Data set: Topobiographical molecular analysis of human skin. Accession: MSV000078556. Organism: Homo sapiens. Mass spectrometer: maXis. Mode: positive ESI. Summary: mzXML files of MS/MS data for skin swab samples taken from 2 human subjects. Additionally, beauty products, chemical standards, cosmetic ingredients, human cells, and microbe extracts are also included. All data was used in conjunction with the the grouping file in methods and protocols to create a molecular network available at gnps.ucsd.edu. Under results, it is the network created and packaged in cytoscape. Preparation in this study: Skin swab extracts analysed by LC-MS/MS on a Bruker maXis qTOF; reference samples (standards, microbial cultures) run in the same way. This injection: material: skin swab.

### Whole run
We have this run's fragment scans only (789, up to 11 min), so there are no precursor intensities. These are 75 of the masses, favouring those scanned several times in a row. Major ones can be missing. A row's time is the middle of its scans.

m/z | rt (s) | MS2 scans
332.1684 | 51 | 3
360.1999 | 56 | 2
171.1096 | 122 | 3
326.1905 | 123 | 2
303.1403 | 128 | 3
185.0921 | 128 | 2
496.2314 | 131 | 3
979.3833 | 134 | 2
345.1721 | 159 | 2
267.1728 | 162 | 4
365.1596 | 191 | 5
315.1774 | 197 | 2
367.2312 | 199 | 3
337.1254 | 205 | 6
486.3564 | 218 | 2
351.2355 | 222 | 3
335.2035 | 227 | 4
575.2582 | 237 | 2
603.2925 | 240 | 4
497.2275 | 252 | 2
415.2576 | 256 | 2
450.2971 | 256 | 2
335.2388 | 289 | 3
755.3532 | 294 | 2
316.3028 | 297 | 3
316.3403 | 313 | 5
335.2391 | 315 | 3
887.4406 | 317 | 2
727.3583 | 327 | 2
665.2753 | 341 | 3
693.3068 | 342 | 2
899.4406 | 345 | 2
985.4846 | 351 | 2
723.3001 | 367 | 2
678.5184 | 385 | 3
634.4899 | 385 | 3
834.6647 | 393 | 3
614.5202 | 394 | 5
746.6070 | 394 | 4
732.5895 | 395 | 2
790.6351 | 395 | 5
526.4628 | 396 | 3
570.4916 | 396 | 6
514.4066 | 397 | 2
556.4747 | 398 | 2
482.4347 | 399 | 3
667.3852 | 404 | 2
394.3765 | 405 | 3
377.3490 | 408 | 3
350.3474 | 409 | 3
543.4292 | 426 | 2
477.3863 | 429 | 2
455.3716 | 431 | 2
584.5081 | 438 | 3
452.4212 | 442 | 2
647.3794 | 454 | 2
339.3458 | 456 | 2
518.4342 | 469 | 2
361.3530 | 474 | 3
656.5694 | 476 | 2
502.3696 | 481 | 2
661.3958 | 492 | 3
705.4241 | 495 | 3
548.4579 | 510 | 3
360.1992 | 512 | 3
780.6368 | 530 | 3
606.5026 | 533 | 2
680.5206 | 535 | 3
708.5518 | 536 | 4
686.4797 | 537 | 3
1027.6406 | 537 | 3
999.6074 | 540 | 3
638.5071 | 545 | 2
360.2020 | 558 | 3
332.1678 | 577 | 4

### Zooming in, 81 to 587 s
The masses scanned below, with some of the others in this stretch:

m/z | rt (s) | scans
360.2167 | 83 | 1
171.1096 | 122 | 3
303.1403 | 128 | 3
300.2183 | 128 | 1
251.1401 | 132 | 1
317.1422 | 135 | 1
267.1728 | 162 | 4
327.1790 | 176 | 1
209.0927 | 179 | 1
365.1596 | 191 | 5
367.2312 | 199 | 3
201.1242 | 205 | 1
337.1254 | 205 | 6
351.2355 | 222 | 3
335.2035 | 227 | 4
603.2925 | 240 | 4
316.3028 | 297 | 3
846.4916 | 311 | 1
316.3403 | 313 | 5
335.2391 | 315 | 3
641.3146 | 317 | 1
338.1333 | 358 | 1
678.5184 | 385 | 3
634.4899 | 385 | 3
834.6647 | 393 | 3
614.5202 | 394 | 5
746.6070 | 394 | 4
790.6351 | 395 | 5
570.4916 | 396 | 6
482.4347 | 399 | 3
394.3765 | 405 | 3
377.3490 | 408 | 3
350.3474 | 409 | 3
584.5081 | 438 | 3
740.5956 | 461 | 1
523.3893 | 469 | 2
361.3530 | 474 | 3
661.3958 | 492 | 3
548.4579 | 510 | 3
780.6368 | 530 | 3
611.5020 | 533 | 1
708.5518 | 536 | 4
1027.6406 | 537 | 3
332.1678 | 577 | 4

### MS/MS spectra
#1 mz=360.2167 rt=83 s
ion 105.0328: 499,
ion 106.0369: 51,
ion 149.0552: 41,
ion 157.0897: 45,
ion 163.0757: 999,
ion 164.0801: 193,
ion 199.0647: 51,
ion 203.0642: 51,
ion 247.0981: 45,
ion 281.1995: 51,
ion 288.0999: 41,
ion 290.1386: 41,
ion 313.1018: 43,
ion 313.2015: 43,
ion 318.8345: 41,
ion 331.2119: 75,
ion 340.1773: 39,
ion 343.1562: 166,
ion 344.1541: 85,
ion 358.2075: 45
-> Best ion formula, uncertain: C21H30NO4+. Another ion of the same compound would help confirm this.
Assigned peaks:
  290.1386 = C16H20NO4+
  163.0757 = C10H11O2+
  105.0328 = C7H5O+

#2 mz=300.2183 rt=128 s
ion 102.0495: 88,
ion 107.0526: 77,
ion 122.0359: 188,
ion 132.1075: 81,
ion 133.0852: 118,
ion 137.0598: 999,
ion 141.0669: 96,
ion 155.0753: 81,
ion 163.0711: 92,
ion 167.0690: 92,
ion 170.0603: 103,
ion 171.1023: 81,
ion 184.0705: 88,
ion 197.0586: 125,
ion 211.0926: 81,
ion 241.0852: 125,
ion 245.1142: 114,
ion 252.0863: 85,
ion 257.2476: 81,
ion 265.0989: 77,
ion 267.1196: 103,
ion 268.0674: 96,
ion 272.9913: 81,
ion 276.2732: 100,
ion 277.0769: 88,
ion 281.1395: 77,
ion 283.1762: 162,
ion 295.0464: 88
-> Best ion formula, uncertain: C16H30NO4+.
Assigned peaks:
  171.1023 = C9H15O3+
  137.0598 = C8H9O2+

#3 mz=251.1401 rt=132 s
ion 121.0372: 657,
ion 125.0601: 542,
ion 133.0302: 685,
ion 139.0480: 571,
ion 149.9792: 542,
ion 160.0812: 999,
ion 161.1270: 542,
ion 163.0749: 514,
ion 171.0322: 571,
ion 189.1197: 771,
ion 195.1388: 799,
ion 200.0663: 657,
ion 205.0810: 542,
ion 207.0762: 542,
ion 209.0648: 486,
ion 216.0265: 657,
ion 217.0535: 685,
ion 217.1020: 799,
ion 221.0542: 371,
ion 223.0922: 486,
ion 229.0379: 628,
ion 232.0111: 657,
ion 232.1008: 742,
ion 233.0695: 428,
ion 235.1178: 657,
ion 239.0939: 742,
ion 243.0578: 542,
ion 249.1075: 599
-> Best ion formula, uncertain: C13H19N2O3+. This scan alone may not settle the call.

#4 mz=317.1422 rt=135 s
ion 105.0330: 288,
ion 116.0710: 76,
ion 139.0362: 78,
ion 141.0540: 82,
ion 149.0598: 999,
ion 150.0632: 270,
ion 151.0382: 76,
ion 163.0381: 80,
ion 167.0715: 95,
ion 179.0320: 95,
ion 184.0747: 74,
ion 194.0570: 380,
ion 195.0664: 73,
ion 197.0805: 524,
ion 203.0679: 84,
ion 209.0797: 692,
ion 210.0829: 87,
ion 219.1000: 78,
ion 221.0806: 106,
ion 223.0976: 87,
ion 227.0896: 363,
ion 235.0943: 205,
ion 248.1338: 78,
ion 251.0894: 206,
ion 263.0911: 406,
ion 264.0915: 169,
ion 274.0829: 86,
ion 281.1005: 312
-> Likely calcium adduct ion: CaC15H26O3Na+.

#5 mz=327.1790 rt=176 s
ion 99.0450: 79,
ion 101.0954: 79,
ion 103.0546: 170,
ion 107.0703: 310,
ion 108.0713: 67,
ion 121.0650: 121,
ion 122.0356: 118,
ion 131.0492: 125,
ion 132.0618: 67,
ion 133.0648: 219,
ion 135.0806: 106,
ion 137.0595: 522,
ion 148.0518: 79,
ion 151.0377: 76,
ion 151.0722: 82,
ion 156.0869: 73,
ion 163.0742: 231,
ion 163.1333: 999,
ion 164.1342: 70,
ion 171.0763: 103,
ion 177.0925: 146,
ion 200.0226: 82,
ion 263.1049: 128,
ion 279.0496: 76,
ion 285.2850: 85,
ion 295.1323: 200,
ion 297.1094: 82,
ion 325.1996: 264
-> Best ion formula, uncertain: C17H27O6+. This spectrum alone may not be enough to confirm it.
Assigned peaks:
  163.1333 = C8H19O3+
  163.0742 = C10H11O2+
  151.0377 = C8H7O3+
  137.0595 = C8H9O2+
  135.0806 = C9H11O+
  133.0648 = C9H9O+
  131.0492 = C9H7O+
  121.0650 = C8H9O+
  107.0703 = C4H11O3+
  103.0546 = C8H7+
  101.0954 = C6H13O+
  99.0450 = C5H7O2+

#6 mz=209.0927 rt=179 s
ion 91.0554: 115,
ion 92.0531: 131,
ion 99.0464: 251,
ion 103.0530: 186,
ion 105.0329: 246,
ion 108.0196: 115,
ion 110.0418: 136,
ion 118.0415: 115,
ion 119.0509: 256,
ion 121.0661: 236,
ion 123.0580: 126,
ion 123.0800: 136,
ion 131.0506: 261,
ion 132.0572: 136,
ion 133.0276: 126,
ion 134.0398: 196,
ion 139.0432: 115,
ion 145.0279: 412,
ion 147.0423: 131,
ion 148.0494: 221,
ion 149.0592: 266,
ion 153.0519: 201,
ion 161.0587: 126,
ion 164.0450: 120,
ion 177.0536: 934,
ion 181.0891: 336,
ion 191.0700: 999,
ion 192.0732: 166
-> Best ion formula, uncertain: C10H13N2O3+. This scan alone may not settle the call.

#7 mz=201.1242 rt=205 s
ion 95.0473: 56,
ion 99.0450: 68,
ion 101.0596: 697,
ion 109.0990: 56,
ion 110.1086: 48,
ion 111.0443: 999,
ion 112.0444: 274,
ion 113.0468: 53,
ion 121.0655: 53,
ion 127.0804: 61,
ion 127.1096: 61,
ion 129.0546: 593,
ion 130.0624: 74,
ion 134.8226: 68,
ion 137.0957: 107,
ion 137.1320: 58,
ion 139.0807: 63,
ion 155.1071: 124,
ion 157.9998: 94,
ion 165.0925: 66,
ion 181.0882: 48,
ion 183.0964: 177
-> Best ion formula, uncertain: C9H17N2O3+.
Assigned peaks:
  129.0546 = C6H9O3+
  127.1096 = C8H15O+
  121.0655 = C8H9O+
  111.0443 = C6H7O2+
  109.0990 = C8H13+
  101.0596 = C5H9O2+
  99.0450 = C5H7O2+
  95.0473 = C6H7O+

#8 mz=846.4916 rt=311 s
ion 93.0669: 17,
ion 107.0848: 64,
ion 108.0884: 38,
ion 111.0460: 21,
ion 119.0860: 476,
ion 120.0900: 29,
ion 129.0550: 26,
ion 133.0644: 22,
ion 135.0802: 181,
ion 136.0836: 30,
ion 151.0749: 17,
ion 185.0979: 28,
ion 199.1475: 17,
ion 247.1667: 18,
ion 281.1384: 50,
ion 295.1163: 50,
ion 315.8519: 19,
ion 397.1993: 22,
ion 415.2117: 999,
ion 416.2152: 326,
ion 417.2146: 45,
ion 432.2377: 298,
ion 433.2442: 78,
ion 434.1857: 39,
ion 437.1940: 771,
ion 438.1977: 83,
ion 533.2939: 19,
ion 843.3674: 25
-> [2M+NH4]+ of C27H30N2O2; a weak lead is Asimadoline, CN(C(=O)C(c1ccccc1)c1ccccc1)C(CN1CCC(O)C1)c1ccccc1 or something close to it. Another ion of the same compound would help confirm this.
Assigned peaks:
  433.2442 = C27H33N2O3+
  295.1163 = C16H15N4O2+
  281.1384 = C16H17N4O+
  135.0802 = C9H11O+
  119.0860 = C9H11+
  107.0848 = C8H11+

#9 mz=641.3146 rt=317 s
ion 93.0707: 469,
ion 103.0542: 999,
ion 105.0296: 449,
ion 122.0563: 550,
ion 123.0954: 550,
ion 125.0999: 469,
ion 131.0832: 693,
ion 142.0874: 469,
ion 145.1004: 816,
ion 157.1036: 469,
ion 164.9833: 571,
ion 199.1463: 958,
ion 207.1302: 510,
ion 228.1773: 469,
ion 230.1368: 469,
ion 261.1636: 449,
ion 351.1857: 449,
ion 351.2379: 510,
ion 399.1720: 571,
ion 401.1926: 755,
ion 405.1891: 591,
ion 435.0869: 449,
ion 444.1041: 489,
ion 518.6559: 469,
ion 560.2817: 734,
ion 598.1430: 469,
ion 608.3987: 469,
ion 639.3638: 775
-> Best ion formula, uncertain: C30H50NaO13+. Another ion of the same compound would help confirm this.

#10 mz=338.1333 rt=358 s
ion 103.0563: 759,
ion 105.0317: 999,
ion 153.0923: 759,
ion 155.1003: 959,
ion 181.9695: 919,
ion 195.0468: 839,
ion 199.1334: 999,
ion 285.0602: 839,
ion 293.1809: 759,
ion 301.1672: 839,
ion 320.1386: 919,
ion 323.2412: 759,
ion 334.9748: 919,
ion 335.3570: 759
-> Best ion formula, uncertain: C18H21NNaO4+. Another ion of the same compound would help confirm this.

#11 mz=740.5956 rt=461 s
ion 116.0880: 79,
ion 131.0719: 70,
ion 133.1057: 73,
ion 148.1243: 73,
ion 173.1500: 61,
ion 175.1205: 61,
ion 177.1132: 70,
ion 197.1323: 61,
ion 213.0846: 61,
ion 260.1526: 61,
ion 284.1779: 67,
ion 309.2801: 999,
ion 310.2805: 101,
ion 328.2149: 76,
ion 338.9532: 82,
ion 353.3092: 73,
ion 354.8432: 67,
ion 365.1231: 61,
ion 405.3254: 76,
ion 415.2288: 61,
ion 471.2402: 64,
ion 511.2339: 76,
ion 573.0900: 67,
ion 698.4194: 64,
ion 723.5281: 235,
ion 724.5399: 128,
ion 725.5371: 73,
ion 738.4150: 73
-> Best ion formula, uncertain: C43H83NO6P+. Another ion of the same compound would help confirm this.
Assigned peaks:
  309.2801 = C20H37O2+
  197.1323 = C15H17+

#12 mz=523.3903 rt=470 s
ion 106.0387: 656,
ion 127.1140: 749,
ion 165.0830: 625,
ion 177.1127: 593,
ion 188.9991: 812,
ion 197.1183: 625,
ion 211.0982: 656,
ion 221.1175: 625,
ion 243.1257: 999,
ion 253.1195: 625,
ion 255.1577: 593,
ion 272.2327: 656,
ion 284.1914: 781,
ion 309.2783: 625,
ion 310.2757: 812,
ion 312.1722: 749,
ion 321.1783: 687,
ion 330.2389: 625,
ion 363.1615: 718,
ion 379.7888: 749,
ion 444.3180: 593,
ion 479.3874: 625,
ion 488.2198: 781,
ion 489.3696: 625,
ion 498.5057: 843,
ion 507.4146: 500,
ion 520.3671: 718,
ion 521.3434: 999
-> Best ion formula, uncertain: C29H56NaO6+. Another ion of the same compound would help confirm this.

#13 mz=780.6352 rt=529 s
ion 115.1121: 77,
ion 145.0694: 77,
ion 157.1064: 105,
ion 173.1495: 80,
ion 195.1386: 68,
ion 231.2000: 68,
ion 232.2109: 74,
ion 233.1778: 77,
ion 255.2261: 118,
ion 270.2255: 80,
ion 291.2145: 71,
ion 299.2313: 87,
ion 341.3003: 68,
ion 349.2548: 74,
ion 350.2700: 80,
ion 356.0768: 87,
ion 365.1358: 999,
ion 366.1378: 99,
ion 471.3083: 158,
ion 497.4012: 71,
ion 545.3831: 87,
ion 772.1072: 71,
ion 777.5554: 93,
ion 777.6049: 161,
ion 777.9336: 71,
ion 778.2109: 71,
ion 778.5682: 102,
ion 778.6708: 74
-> Best ion formula, uncertain: C46H86NO8+.

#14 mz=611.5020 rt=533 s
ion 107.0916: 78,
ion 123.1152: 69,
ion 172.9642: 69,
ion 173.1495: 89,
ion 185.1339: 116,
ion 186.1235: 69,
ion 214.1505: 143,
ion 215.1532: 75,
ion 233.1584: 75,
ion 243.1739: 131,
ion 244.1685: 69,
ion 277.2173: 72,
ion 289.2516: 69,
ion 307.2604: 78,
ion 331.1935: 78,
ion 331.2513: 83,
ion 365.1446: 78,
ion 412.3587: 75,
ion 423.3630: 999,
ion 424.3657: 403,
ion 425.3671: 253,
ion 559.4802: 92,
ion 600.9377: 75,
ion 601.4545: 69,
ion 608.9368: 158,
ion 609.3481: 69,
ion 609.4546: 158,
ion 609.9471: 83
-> Best ion formula, uncertain: C40H67O4+.
Assigned peaks:
  423.3630 = C30H47O+
  307.2604 = C20H35O2+
  289.2516 = C20H33O+
  277.2173 = C18H29O2+
  243.1739 = C17H23O+
  123.1152 = C9H15+

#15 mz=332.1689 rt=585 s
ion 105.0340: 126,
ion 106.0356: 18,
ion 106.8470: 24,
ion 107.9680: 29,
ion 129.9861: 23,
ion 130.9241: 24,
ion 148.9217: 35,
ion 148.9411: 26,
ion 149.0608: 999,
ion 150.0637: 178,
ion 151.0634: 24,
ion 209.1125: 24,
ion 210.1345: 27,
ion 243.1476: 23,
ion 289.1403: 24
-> Best ion formula, uncertain: C15H26NO7+. This spectrum alone may not be enough to confirm it.
Assigned peaks:
  149.0608 = C9H9O2+
  105.0340 = C7H5O+

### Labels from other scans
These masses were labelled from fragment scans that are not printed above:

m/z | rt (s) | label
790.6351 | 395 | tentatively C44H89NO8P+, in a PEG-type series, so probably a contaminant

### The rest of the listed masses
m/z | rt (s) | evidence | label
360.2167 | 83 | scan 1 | tentatively C21H30NO4+
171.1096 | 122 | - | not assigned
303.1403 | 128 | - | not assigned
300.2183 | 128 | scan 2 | tentatively C16H30NO4+
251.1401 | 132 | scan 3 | tentatively C13H19N2O3+
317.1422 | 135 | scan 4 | probably a calcium adduct ion
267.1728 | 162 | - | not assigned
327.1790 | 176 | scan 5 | tentatively C17H27O6+
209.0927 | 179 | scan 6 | tentatively C10H13N2O3+
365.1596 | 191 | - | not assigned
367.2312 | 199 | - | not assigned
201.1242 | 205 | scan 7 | tentatively C9H17N2O3+
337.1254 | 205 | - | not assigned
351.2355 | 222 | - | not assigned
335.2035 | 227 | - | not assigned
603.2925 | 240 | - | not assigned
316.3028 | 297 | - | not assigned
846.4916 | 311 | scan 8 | tentatively Asimadoline or an isomer, C27H30N2O2 [2M+NH4]+
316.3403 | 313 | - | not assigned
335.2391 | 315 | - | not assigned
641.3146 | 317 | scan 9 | tentatively C30H50NaO13+
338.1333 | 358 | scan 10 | tentatively C18H21NNaO4+
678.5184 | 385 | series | probably an ethoxylated polymer, one of a series 44.026 Da apart in neutral mass
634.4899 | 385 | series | probably an ethoxylated polymer, one of a series 44.026 Da apart in neutral mass
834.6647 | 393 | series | probably an ethoxylated polymer, one of a series 44.026 Da apart in neutral mass
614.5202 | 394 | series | probably an ethoxylated polymer, one of a series 44.026 Da apart in neutral mass
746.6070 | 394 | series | probably an ethoxylated polymer, one of a series 44.026 Da apart in neutral mass
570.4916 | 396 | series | probably an ethoxylated polymer, one of a series 44.026 Da apart in neutral mass
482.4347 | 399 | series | probably an ethoxylated polymer, one of a series 44.026 Da apart in neutral mass
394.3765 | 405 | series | probably an ethoxylated polymer, one of a series 44.026 Da apart in neutral mass
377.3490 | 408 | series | probably an ethoxylated polymer, one of a series 44.026 Da apart in neutral mass
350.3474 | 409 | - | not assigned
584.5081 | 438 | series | probably an ethoxylated polymer, one of a series 44.026 Da apart in neutral mass
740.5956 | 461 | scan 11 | tentatively C43H83NO6P+
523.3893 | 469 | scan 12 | tentatively C29H56NaO6+
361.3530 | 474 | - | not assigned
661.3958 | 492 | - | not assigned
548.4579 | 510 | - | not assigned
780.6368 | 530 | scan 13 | tentatively C46H86NO8+
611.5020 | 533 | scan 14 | tentatively C40H67O4+
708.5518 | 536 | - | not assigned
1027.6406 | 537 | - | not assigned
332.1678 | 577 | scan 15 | tentatively C15H26NO7+